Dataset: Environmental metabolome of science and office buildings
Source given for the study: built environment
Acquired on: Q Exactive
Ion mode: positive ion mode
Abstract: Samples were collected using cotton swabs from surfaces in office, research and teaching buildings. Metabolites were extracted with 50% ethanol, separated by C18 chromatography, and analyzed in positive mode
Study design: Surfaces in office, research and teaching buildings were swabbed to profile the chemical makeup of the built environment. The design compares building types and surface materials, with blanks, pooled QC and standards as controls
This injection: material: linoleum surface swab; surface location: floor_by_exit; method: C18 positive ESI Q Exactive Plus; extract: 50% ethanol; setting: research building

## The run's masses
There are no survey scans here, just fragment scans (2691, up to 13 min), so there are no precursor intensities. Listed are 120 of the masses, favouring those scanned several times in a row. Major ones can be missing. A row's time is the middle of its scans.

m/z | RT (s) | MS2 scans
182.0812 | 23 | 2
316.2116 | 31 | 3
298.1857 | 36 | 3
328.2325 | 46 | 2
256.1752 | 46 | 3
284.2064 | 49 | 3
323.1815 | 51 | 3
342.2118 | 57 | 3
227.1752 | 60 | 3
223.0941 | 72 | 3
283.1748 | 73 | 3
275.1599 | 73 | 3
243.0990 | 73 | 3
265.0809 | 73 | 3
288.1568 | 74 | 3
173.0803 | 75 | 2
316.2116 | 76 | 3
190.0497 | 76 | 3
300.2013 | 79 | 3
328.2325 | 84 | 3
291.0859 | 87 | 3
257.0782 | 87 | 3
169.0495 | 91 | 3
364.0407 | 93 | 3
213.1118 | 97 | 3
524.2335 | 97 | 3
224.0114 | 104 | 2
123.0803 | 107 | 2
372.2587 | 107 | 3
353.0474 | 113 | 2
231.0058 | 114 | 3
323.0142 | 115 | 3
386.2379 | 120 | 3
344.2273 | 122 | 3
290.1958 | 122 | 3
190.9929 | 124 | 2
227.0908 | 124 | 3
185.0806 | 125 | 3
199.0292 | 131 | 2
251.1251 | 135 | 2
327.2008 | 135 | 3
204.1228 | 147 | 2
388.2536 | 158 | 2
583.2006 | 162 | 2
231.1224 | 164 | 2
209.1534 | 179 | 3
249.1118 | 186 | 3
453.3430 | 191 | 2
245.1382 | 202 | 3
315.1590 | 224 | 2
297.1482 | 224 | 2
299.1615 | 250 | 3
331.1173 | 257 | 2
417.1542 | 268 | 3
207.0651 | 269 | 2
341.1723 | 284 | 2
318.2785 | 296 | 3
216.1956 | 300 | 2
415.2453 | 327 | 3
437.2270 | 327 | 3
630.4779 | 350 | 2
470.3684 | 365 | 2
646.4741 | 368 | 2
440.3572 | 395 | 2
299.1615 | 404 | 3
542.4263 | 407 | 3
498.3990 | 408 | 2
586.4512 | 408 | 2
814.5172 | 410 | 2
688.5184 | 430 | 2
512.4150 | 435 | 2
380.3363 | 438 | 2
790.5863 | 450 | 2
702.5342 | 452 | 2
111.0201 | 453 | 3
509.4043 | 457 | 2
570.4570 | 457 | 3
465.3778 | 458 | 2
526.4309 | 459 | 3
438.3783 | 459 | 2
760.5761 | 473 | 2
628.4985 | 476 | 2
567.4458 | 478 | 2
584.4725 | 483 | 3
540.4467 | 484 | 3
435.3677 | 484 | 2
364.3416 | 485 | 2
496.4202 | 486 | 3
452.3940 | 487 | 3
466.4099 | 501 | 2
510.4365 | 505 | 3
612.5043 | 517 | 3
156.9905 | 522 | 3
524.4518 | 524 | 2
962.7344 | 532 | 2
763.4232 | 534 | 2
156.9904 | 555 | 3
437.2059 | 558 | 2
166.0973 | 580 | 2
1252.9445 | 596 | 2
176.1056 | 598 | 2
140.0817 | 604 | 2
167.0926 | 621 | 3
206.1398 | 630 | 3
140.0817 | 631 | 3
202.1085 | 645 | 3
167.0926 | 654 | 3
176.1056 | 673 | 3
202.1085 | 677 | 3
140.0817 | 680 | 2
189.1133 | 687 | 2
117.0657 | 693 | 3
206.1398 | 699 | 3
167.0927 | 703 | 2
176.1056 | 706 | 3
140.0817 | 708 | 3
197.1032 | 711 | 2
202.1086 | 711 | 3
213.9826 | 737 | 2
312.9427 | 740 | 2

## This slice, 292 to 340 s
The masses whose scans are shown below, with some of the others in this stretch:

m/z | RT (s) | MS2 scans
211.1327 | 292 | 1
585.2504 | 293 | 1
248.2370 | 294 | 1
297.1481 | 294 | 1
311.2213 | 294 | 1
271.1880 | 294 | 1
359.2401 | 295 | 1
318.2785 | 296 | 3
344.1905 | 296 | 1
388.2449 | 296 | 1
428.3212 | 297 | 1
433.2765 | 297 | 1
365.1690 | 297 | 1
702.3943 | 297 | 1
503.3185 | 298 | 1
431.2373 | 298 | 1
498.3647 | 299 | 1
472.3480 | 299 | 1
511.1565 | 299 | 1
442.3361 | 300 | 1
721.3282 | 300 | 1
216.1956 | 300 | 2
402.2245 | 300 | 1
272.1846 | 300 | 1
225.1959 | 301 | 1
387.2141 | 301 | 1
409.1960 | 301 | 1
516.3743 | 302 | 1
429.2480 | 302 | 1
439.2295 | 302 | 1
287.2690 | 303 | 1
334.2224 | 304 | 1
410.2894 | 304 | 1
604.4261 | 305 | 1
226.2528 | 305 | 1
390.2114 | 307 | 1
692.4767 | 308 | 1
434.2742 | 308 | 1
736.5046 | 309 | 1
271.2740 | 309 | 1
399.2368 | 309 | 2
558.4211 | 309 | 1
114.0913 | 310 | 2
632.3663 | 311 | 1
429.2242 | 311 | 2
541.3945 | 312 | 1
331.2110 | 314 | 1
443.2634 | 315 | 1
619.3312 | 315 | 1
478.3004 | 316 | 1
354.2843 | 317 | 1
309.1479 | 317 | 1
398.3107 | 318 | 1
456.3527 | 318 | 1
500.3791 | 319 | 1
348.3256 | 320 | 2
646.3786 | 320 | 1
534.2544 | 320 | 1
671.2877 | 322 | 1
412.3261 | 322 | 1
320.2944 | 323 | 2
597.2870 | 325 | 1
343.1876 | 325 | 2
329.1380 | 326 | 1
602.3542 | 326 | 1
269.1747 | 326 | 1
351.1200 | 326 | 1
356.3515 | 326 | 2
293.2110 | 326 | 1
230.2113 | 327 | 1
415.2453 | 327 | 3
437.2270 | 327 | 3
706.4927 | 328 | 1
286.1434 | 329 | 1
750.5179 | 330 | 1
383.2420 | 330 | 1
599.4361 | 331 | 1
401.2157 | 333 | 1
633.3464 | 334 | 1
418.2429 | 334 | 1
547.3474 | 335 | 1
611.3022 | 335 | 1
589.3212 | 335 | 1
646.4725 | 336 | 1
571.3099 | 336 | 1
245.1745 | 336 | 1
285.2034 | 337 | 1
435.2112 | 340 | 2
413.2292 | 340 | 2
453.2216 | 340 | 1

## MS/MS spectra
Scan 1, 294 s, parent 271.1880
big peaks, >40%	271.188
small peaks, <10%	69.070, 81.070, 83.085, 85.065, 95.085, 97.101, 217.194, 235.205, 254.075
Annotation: Likely formula C13H28O4 ([M+Na]+, ion C13H28NaO4+). This ion alone may not settle the call. Estimated probability 0.92.
Peak assignments: 69.070 C5H9+; 81.070 C6H9+; 83.085 C6H11+; 85.065 C5H9O+; 95.085 C7H11+; 97.101 C7H13+; 271.188 precursor

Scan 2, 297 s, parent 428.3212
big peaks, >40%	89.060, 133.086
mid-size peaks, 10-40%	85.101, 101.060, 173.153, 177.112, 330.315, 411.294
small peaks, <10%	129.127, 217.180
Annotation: Tentative composition C20H46NO8+. The call may need more than this one scan. Estimated probability 0.65.
Peak assignments: 85.101 C6H13+; 89.060 C4H9O2+; 101.060 C5H9O2+; 129.127 C8H17O+; 173.153 C10H21O2+; 177.112 C8H17O4+; 217.180 C12H25O3+; 411.294 C20H43O8+

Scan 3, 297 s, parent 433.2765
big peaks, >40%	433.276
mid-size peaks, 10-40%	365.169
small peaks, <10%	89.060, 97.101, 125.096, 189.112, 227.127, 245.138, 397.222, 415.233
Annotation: Fragments with one fitting formula: 125.096 C8H13O+, 97.101 C7H13+, 89.060 C4H9O2+. Commonly read as 89.060 (polyethylene glycol unit), though other structures fit. No confident formula. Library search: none.

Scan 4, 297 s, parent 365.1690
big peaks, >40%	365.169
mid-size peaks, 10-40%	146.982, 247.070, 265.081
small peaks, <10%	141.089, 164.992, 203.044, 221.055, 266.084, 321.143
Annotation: [M+Na]+ of C14H31O7P, probably bis(2-butoxyethyl) 2-hydroxyethyl phosphate, CCCCOCCOP(=O)(OCCO)OCCOCCCC. Estimated probability 0.74.
Peak assignments: 141.089 C6H14NaO2+; 146.982 C2H5NaO4P+; 164.992 C2H7NaO5P+; 203.044 C6H13NaO4P+; 221.055 C6H15NaO5P+; 247.070 C8H17NaO5P+; 265.081 C8H19NaO6P+; 321.143 C12H27NaO6P+; 365.169 precursor
Candidates for C14H31O7P [M+Na]+, with the chance of each: bis(2-butoxyethyl) 2-hydroxyethyl phosphate, CCCCOCCOP(=O)(OCCO)OCCOCCCC (0.74); none of these (0.26)

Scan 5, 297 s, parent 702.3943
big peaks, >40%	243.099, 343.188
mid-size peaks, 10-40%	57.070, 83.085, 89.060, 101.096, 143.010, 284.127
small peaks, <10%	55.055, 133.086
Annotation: Likely formula C14H31O7P ([2M+NH4]+, ion C28H66NO14P2+). This ion alone may not settle the call. Estimated probability 0.75.
Peak assignments: 55.055 C4H7+; 57.070 C4H9+; 83.085 C6H11+; 89.060 C4H9O2+; 101.096 C6H13O+; 143.010 C2H8O5P+; 243.099 C8H20O6P+; 284.127 C17H18NO3+; 343.188 C14H32O7P+

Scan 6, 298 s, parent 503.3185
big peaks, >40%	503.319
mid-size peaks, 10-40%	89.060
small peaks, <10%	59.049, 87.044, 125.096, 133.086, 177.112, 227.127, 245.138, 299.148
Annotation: Fragments with one fitting formula: 125.096 C8H13O+, 89.060 C4H9O2+, 87.044 C4H7O2+, 59.049 C3H7O+. Commonly read as 89.060 (polyethylene glycol unit), though other structures fit. No confident formula. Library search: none.

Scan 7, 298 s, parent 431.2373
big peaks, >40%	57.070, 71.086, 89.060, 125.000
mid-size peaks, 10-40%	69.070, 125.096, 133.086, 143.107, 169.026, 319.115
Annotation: Fragments with one fitting formula: 143.107 C8H15O2+, 125.096 C8H13O+, 89.060 C4H9O2+, 71.086 C5H11+, 69.070 C5H9+, 57.070 C4H9+. Commonly read as 89.060 (polyethylene glycol unit), though other structures fit. No confident formula. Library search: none.

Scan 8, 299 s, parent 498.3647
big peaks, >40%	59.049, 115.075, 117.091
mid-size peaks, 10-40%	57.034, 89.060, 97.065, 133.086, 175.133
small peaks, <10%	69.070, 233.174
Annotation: Likely formula C24H48O9 ([M+NH4]+, ion C24H52NO9+). Estimated probability 0.85. Class: Organooxygen compounds.
Peak assignments: 57.034 C3H5O+; 59.049 C3H7O+; 69.070 C5H9+; 89.060 C4H9O2+; 97.065 C6H9O+; 115.075 C6H11O2+; 117.091 C6H13O2+; 175.133 C9H19O3+; 233.174 C12H25O4+

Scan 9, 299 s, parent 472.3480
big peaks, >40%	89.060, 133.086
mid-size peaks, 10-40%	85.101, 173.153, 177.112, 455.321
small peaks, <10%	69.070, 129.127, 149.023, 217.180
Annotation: [M+NH4]+ of C22H46O9; best candidate, uncertain: CCCCCCOCCOCCOCCOCCOCCOCCOCCOCCO. Estimated probability 0.57.
Peak assignments: 69.070 C5H9+; 85.101 C6H13+; 89.060 C4H9O2+; 129.127 C8H17O+; 149.023 C8H5O3+; 173.153 C10H21O2+; 177.112 C8H17O4+; 217.180 C12H25O3+; 455.321 C22H47O9+
Candidates for C22H46O9 [M+NH4]+, with the chance of each: CCCCCCOCCOCCOCCOCCOCCOCCOCCOCCO (0.57); CCC(C)CCOCCOCCOCCOCCOCCOCCOCCOCCO (0.08); none of these (0.35)

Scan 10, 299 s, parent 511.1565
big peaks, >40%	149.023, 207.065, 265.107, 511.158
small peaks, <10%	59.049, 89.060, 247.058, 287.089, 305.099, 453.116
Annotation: Likely formula C25H28O10 ([M+Na]+, ion C25H28NaO10+). Estimated probability 0.95.
Peak assignments: 59.049 C3H7O+; 89.060 C4H9O2+; 149.023 C8H5O3+; 207.065 C11H11O4+; 247.058 C11H12NaO5+; 265.107 C14H17O5+; 287.089 C14H16NaO5+; 305.099 C14H18NaO6+; 453.116 C22H22NaO9+; 511.158 precursor
Candidates for C25H28O10 [M+Na]+, with the chance of each: CC(O)COC(=O)c1ccc(C(=O)OCC(C)OC(=O)c2ccc(C(=O)OCC(C)O)cc2)cc1 (0.25); CC(O)COC(=O)c1ccccc1C(=O)OCC(C)OC(=O)c1ccccc1C(=O)OCC(C)O (in silico) (0.06); none of these (0.69)

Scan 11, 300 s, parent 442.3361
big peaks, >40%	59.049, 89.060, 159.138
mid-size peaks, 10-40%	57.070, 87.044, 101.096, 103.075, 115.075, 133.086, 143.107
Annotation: Likely formula C21H44O8 ([M+NH4]+, ion C21H48NO8+). Estimated probability 0.92.
Peak assignments: 57.070 C4H9+; 59.049 C3H7O+; 87.044 C4H7O2+; 89.060 C4H9O2+; 101.096 C6H13O+; 103.075 C5H11O2+; 115.075 C6H11O2+; 143.107 C8H15O2+; 159.138 C9H19O2+
Candidates for C21H44O8 [M+NH4]+, with the chance of each: CCCCOCCOCCOCCOCCOCCOCCOCCOCCC (in silico) (0.07); CCCCOCCOCCOCCOCCOCCOCCOCCOC(C)C (0.05); none of these (0.88)

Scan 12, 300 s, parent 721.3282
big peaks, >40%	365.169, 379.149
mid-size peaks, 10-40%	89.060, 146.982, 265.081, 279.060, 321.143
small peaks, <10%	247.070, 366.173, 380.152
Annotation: Fragments with one fitting formula: 89.060 C4H9O2+. No confident formula. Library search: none.

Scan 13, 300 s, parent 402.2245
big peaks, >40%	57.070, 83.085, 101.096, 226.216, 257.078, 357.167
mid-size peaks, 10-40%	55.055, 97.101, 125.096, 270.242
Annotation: Losses from the precursor: C2H7N to 357.167. Fragments with one fitting formula: 125.096 C8H13O+, 101.096 C6H13O+, 97.101 C7H13+, 83.085 C6H11+, 57.070 C4H9+, 55.055 C4H7+. Formula candidates: C21H33NNaO5+, score 0.09. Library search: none.

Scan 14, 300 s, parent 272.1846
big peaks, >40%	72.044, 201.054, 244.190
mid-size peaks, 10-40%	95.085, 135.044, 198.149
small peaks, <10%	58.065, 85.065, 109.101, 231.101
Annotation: Losses from the precursor: CO to 244.190. Fragments with one fitting formula: 109.101 C8H13+, 95.085 C7H11+, 85.065 C5H9O+, 72.044 C3H6NO+, 58.065 C3H8N+. No confident formula. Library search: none.

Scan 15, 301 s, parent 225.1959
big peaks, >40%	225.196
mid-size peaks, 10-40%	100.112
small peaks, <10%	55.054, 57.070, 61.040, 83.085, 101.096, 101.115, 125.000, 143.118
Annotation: Best structure, with high confidence: Dicyclohexylurea, O=C(NC1CCCCC1)NC1CCCCC1 (C13H24N2O, [M+H]+). Estimated probability 0.97. Class: Organic carbonic acids and derivatives.
Peak assignments: 55.054 C4H7+; 57.070 C4H9+; 83.085 C6H11+ (*C1CCCCC1); 100.112 C6H14N+ (*NC1CCCCC1); 101.096 C6H13O+; 143.118 C7H15N2O+ (*NC(=O)NC1CCCCC1); 225.196 precursor
Candidates for C13H24N2O [M+H]+, with the chance of each: Dicyclohexylurea, O=C(NC1CCCCC1)NC1CCCCC1 (0.97); none of these (0.03)

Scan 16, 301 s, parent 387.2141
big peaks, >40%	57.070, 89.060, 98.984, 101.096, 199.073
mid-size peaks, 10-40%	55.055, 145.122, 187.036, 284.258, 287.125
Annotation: Tentative composition C16H36O8P+. Estimated probability 0.68.
Peak assignments: 55.055 C4H7+; 57.070 C4H9+; 89.060 C4H9O2+; 98.984 H4O4P+; 101.096 C6H13O+; 145.122 C8H17O2+; 187.036 C4H12O6P+; 199.073 C6H16O5P+; 287.125 C10H24O7P+
Candidates for C16H35O8P [M+H]+, with the chance of each: bis[2-(2-butoxyethoxy)ethyl] hydrogen phosphate, CCCCOCCOCCOP(=O)(O)OCCOCCOCCCC (0.34); CCCCOCCOP(=O)(OCCOCCO)OCCOCCCC (in silico) (0.04); none of these (0.62)

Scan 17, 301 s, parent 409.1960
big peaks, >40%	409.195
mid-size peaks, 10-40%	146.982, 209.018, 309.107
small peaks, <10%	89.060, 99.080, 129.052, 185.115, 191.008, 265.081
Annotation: Likely formula C16H35O8P ([M+Na]+, ion C16H35NaO8P+). Estimated probability 0.93.
Peak assignments: 89.060 C4H9O2+; 99.080 C6H11O+; 129.052 C4H10NaO3+; 146.982 C2H5NaO4P+; 185.115 C8H18NaO3+; 191.008 C4H9NaO5P+; 209.018 C4H11NaO6P+; 265.081 C8H19NaO6P+; 309.107 C10H23NaO7P+; 409.195 precursor
Candidates for C16H35O8P [M+Na]+, with the chance of each: CCCCOCCOP(=O)(OCCOCCO)OCCOCCCC (in silico) (0.14); bis[2-(2-butoxyethoxy)ethyl] hydrogen phosphate, CCCCOCCOCCOP(=O)(O)OCCOCCOCCCC (0.03); none of these (0.83)

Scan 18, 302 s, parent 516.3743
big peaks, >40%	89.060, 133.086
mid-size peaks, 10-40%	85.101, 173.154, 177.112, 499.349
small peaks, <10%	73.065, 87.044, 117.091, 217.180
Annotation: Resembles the [M+NH4]+ spectrum of Polidocanol (CCCCCCCCCCCCOCCOCCOCCOCCOCCOCCOCCOCCOCCO, m/z 600.4681); the precursor differs by -C6H12. Likely C24H50O10, observed as [M+NH4]+. Suggests C6H12 fewer (shorter chain). The formula is firmer than the structure.
Peak assignments: 73.065 C4H9O+; 85.101 C6H13+; 87.044 C4H7O2+; 89.060 C4H9O2+; 117.091 C6H13O2+; 173.154 C10H21O2+; 177.112 C8H17O4+; 217.180 C12H25O3+

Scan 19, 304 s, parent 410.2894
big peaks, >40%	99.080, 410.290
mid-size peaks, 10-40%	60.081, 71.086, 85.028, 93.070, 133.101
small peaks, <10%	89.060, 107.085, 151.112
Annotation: CAR 16:3;O, C23H39NO5, [M+H]+; acylcarnitine by its class-specific fragments.
Peak assignments: 60.081 C3H10N+; 71.086 C5H11+; 85.028 C4H5O2+; 93.070 C7H9+; 99.080 C6H11O+; 107.085 C8H11+; 151.112 C10H15O+; 410.290 precursor

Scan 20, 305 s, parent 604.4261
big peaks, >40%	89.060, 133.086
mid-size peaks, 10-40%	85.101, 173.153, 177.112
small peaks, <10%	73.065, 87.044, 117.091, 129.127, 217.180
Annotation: Likely formula C28H58O12 ([M+NH4]+, ion C28H62NO12+). Estimated probability 0.98. Class: Organooxygen compounds.
Peak assignments: 73.065 C4H9O+; 85.101 C6H13+; 87.044 C4H7O2+; 89.060 C4H9O2+; 117.091 C6H13O2+; 129.127 C8H17O+; 173.153 C10H21O2+; 177.112 C8H17O4+; 217.180 C12H25O3+
Candidates for C28H58O12 [M+NH4]+, with the chance of each: CCCCCCOCCOCCOCCOCCOCCOCCOCCOCCOCCOCCOCCO (0.49); CCC(C)CCOCCOCCOCCOCCOCCOCCOCCOCCOCCOCCOCCO (in silico) (0.04); none of these (0.47)

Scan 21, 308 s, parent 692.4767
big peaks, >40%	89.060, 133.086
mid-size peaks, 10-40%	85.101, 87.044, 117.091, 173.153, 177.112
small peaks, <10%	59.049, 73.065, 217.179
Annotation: Likely formula C32H66O14 ([M+NH4]+, ion C32H70NO14+). Estimated probability 0.92.
Peak assignments: 59.049 C3H7O+; 73.065 C4H9O+; 85.101 C6H13+; 87.044 C4H7O2+; 89.060 C4H9O2+; 117.091 C6H13O2+; 173.153 C10H21O2+; 177.112 C8H17O4+; 217.179 C12H25O3+
Candidates for C32H66O14 [M+NH4]+, with the chance of each: CCCCCCOCCOCCOCCOCCOCCOCCOCCOCCOCCOCCOCCOCCOCCO (in silico) (0.16); none of these (0.84)

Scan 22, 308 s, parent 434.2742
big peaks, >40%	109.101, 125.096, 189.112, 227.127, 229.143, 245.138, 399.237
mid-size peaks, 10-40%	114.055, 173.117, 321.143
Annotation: Ion formula C21H40NO8+; adduct and structure open. Estimated probability 0.99.
Peak assignments: 109.101 C8H13+; 125.096 C8H13O+; 173.117 C9H17O3+; 189.112 C9H17O4+; 227.127 C12H19O4+; 229.143 C12H21O4+; 245.138 C12H21O5+; 399.237 C21H35O7+

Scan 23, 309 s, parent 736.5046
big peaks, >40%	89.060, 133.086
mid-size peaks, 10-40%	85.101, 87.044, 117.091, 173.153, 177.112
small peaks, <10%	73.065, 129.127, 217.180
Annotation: Likely formula C34H70O15 ([M+NH4]+, ion C34H74NO15+). Estimated probability 0.86. Class: Organooxygen compounds.
Peak assignments: 73.065 C4H9O+; 85.101 C6H13+; 87.044 C4H7O2+; 89.060 C4H9O2+; 117.091 C6H13O2+; 129.127 C8H17O+; 173.153 C10H21O2+; 177.112 C8H17O4+; 217.180 C12H25O3+
Candidates for C34H70O15 [M+NH4]+, with the chance of each: CCCCCCOCCOCCOCCOCCOCCOCCOCCOCCOCCOCCOCCOCCOCCOCCO (in silico) (0.16); none of these (0.84)

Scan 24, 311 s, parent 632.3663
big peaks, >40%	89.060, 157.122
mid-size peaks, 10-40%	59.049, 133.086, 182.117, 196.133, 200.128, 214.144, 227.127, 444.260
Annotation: Fragments with one fitting formula: 157.122 C9H17O2+, 89.060 C4H9O2+, 59.049 C3H7O+. Commonly read as 89.060 (polyethylene glycol unit), though other structures fit. Formula candidates: C30H55N3O9P+, score 0.35. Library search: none.

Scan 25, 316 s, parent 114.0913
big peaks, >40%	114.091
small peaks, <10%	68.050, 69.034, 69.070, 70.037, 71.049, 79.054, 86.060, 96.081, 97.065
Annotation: Ion formula C6H12NO+; adduct and structure open. Estimated probability 1.00.
Peak assignments: 68.050 C4H6N+; 69.034 C4H5O+; 69.070 C5H9+; 71.049 C4H7O+; 79.054 C6H7+; 86.060 C4H8NO+; 96.081 C6H10N+; 97.065 C6H9O+; 114.091 precursor

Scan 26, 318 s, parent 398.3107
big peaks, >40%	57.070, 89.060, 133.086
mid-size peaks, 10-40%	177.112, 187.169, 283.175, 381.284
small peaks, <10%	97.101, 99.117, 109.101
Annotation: Likely formula C19H40O7 ([M+NH4]+, ion C19H44NO7+). Estimated probability 1.00. Class: Organooxygen compounds.
Peak assignments: 57.070 C4H9+; 89.060 C4H9O2+; 97.101 C7H13+; 99.117 C7H15+; 109.101 C8H13+; 177.112 C8H17O4+; 187.169 C11H23O2+; 283.175 C12H27O7+; 381.284 C19H41O7+
Candidates for C19H40O7 [M+NH4]+, with the chance of each: CCCCCCCOCCOCCOCCOCCOCCOCCO (0.26); none of these (0.74)

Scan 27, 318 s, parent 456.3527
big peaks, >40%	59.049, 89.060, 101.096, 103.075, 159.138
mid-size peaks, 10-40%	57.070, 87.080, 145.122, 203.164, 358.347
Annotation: Likely formula C22H46O8 ([M+NH4]+, ion C22H50NO8+). Estimated probability 0.96. Class: Organooxygen compounds.
Peak assignments: 57.070 C4H9+; 59.049 C3H7O+; 87.080 C5H11O+; 89.060 C4H9O2+; 101.096 C6H13O+; 103.075 C5H11O2+; 145.122 C8H17O2+; 159.138 C9H19O2+; 203.164 C11H23O3+

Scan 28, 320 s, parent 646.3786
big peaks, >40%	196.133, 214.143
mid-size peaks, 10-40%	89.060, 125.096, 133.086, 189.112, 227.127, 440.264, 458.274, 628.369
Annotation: Ion formula C32H56NO12+; adduct and structure open. Estimated probability 0.98. Class: Glycerolipids.
Peak assignments: 89.060 C4H9O2+; 125.096 C8H13O+; 189.112 C9H17O4+; 196.133 C11H18NO2+; 214.143 C11H20NO3+; 227.127 C12H19O4+; 440.264 C23H38NO7+; 458.274 C23H40NO8+; 628.369 C32H54NO11+

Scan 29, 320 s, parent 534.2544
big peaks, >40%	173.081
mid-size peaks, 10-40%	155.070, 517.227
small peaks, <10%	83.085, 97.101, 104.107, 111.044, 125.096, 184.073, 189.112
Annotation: Ion formula C24H40NO12+; adduct and structure open. Estimated probability 0.93.
Peak assignments: 83.085 C6H11+; 97.101 C7H13+; 111.044 C6H7O2+; 125.096 C8H13O+; 155.070 C8H11O3+; 173.081 C8H13O4+; 189.112 C9H17O4+; 517.227 C24H37O12+

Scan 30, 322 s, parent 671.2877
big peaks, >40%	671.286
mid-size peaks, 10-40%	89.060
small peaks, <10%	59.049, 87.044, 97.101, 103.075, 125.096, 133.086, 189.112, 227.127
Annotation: Likely formula C30H48O15 ([M+Na]+, ion C30H48NaO15+). Estimated probability 0.82. Class: Carboxylic acids and derivatives. This ion alone may not settle the call.
Peak assignments: 59.049 C3H7O+; 87.044 C4H7O2+; 89.060 C4H9O2+; 97.101 C7H13+; 103.075 C5H11O2+; 125.096 C8H13O+; 189.112 C9H17O4+; 227.127 C12H19O4+; 671.286 precursor

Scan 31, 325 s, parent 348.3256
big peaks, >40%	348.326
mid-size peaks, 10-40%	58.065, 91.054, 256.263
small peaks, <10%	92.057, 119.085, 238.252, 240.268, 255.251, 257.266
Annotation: Ion formula C23H42NO+; adduct and structure open. Estimated probability 1.00. Class: Benzene and substituted derivatives.
Peak assignments: 58.065 C3H8N+; 91.054 C7H7+; 119.085 C9H11+; 240.268 C16H34N+; 256.263 C16H34NO+; 348.326 precursor

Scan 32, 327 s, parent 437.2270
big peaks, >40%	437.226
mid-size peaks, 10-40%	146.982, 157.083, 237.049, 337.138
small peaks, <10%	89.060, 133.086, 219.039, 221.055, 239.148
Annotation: Likely formula C18H39O8P ([M+Na]+, ion C18H39NaO8P+). Estimated probability 0.96.
Peak assignments: 89.060 C4H9O2+; 146.982 C2H5NaO4P+; 157.083 C6H14NaO3+; 219.039 C6H13NaO5P+; 221.055 C6H15NaO5P+; 237.049 C6H15NaO6P+; 337.138 C12H27NaO7P+; 437.226 precursor
Candidates for C18H39O8P [M+Na]+, with the chance of each: bis(2-butoxyethyl) 2-(3-hydroxybutoxy)ethyl phosphate, CCCCOCCOP(=O)(OCCOCCCC)OCCOCCC(C)O (0.10); bis(2-butoxyethyl) 2-(4-hydroxybutoxy)ethyl phosphate, CCCCOCCOP(=O)(OCCOCCCC)OCCOCCCCO (0.09); none of these (0.81)

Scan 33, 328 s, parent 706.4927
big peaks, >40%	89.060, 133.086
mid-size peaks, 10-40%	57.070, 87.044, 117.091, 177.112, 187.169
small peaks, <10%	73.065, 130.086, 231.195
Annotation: Likely formula C33H68O14 ([M+NH4]+, ion C33H72NO14+). Estimated probability 0.93. Class: Organooxygen compounds.
Peak assignments: 57.070 C4H9+; 73.065 C4H9O+; 87.044 C4H7O2+; 89.060 C4H9O2+; 117.091 C6H13O2+; 177.112 C8H17O4+; 187.169 C11H23O2+; 231.195 C13H27O3+
Candidates for C33H68O14 [M+NH4]+, with the chance of each: CCCCCCCOCCOCCOCCOCCOCCOCCOCCOCCOCCOCCOCCOCCOCCO (in silico) (0.19); none of these (0.81)

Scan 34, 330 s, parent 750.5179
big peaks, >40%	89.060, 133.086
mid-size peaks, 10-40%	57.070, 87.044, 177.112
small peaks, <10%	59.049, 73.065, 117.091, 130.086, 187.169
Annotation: Fragments with one fitting formula: 130.086 C6H12NO2+, 117.091 C6H13O2+, 89.060 C4H9O2+, 87.044 C4H7O2+, 73.065 C4H9O+, 59.049 C3H7O+, 57.070 C4H9+. Commonly read as 89.060 (polyethylene glycol unit), though other structures fit. Formula candidates: C39H76NO10S+, score 0.09. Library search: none.

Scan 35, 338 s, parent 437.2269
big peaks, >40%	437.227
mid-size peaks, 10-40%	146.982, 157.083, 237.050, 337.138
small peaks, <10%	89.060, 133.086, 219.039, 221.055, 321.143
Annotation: Likely formula C18H39O8P ([M+Na]+, ion C18H39NaO8P+). Estimated probability 0.97. Class: Organic phosphoric acids and derivatives.
Peak assignments: 89.060 C4H9O2+; 146.982 C2H5NaO4P+; 157.083 C6H14NaO3+; 219.039 C6H13NaO5P+; 221.055 C6H15NaO5P+; 237.050 C6H15NaO6P+; 321.143 C12H27NaO6P+; 337.138 C12H27NaO7P+; 437.227 precursor
Candidates for C18H39O8P [M+Na]+, with the chance of each: bis(2-butoxyethyl) 2-(3-hydroxybutoxy)ethyl phosphate, CCCCOCCOP(=O)(OCCOCCCC)OCCOCCC(C)O (0.10); bis(2-butoxyethyl) 2-(4-hydroxybutoxy)ethyl phosphate, CCCCOCCOP(=O)(OCCOCCCC)OCCOCCCCO (0.09); none of these (0.81)

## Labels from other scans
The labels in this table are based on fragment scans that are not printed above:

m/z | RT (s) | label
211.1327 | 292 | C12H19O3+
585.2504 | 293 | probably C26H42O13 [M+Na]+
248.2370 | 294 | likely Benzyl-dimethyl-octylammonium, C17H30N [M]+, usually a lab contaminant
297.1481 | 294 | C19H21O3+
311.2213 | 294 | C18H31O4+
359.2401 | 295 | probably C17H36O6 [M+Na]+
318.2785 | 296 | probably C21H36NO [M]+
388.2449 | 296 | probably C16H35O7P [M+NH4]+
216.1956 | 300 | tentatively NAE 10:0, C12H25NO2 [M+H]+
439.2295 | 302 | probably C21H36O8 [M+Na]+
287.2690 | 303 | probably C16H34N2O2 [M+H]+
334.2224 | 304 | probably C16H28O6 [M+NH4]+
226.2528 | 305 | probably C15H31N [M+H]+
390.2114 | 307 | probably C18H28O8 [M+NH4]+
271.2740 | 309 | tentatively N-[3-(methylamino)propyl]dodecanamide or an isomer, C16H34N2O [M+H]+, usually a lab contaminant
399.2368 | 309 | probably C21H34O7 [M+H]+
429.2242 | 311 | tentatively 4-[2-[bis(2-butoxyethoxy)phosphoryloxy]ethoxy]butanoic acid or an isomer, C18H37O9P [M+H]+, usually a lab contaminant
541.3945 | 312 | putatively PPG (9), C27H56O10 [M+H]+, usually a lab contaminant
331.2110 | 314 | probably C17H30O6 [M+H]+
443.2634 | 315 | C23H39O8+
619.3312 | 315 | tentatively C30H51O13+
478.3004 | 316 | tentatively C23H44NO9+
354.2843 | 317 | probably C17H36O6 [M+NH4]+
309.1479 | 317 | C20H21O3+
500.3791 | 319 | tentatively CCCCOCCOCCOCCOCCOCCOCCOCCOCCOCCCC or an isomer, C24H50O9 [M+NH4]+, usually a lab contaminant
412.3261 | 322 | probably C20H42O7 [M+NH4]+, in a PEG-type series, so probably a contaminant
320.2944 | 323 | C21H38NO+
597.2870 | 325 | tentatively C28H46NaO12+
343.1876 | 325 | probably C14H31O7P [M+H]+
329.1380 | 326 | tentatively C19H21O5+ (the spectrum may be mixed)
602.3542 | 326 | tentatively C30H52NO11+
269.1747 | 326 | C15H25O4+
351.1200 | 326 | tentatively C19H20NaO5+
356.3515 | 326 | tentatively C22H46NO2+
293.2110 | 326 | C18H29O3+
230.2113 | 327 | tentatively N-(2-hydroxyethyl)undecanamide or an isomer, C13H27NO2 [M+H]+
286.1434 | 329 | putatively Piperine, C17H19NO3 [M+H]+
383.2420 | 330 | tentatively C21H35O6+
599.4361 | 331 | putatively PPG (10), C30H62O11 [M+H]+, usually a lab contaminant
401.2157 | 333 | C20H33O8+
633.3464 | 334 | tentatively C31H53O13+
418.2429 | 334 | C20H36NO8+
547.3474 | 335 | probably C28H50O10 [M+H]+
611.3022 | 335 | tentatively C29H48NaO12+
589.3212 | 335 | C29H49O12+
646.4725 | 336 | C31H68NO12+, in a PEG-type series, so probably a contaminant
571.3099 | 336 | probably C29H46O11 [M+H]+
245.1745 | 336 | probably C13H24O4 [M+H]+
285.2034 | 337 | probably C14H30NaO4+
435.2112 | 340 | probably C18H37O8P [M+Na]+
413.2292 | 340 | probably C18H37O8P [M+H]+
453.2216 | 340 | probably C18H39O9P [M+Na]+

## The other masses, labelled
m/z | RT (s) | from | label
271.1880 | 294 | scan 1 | probably C13H28O4 [M+Na]+
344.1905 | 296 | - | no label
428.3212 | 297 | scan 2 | tentatively C20H46NO8+, in a PEG-type series, so probably a contaminant
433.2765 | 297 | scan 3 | no label
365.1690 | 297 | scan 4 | likely bis(2-butoxyethyl) 2-hydroxyethyl phosphate, C14H31O7P [M+Na]+, usually a lab contaminant
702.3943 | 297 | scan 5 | probably C14H31O7P [2M+NH4]+
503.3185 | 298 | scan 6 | no label
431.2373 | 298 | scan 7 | no label
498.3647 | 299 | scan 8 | probably C24H48O9 [M+NH4]+
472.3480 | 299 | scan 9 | tentatively CCCCCCOCCOCCOCCOCCOCCOCCOCCOCCO, C22H46O9 [M+NH4]+, usually a lab contaminant
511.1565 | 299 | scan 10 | probably C25H28O10 [M+Na]+
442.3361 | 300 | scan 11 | probably C21H44O8 [M+NH4]+
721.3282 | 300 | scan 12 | no label
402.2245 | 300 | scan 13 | no label
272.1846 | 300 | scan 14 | no label
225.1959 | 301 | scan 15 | Dicyclohexylurea, C13H24N2O [M+H]+, usually a lab contaminant
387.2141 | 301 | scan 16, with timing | probably [M+H]+ of the molecule that gives 409.1960 (C16H35O8P)
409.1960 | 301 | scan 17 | probably C16H35O8P [M+Na]+
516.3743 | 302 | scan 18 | probably C24H50O10 [M+NH4]+, in a PEG-type series, so probably a contaminant
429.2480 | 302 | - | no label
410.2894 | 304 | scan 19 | CAR 16:3;O, C23H39NO5 [M+H]+
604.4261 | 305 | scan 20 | probably C28H58O12 [M+NH4]+, in a PEG-type series, so probably a contaminant
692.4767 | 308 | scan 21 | probably C32H66O14 [M+NH4]+
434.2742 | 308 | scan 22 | C21H40NO8+
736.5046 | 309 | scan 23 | probably C34H70O15 [M+NH4]+
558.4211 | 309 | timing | probably [M+NH4]+ of the molecule that gives 541.3945 (putatively PPG (9)), usually a lab contaminant
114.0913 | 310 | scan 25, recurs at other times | C6H12NO+ (perhaps background, or a peak's tail)
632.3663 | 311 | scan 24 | no label
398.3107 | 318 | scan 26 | probably C19H40O7 [M+NH4]+
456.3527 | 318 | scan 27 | probably C22H46O8 [M+NH4]+, in a PEG-type series, so probably a contaminant
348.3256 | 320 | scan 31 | C23H42NO+
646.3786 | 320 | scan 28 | C32H56NO12+
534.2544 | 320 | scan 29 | C24H40NO12+
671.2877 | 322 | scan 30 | probably C30H48O15 [M+Na]+
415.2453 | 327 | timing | probably [M+H]+ of the molecule that gives 437.2270 (C18H39O8P)
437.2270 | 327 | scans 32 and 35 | probably C18H39O8P [M+Na]+
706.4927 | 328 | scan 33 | probably C33H68O14 [M+NH4]+
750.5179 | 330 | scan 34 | no label

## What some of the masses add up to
- At 301 s, 2 masses probably come from one molecule, C16H35O8P: 409.1960 [M+Na]+ and 387.2141 [M+H]+.
- At 312 s, 2 masses probably come from one molecule, putatively PPG (9) (C27H56O10), usually a lab contaminant: 541.3945 [M+H]+ and 558.4211 [M+NH4]+.
- At 327 s, 2 masses probably come from one molecule, C18H39O8P: 437.2270 [M+Na]+ and 415.2453 [M+H]+.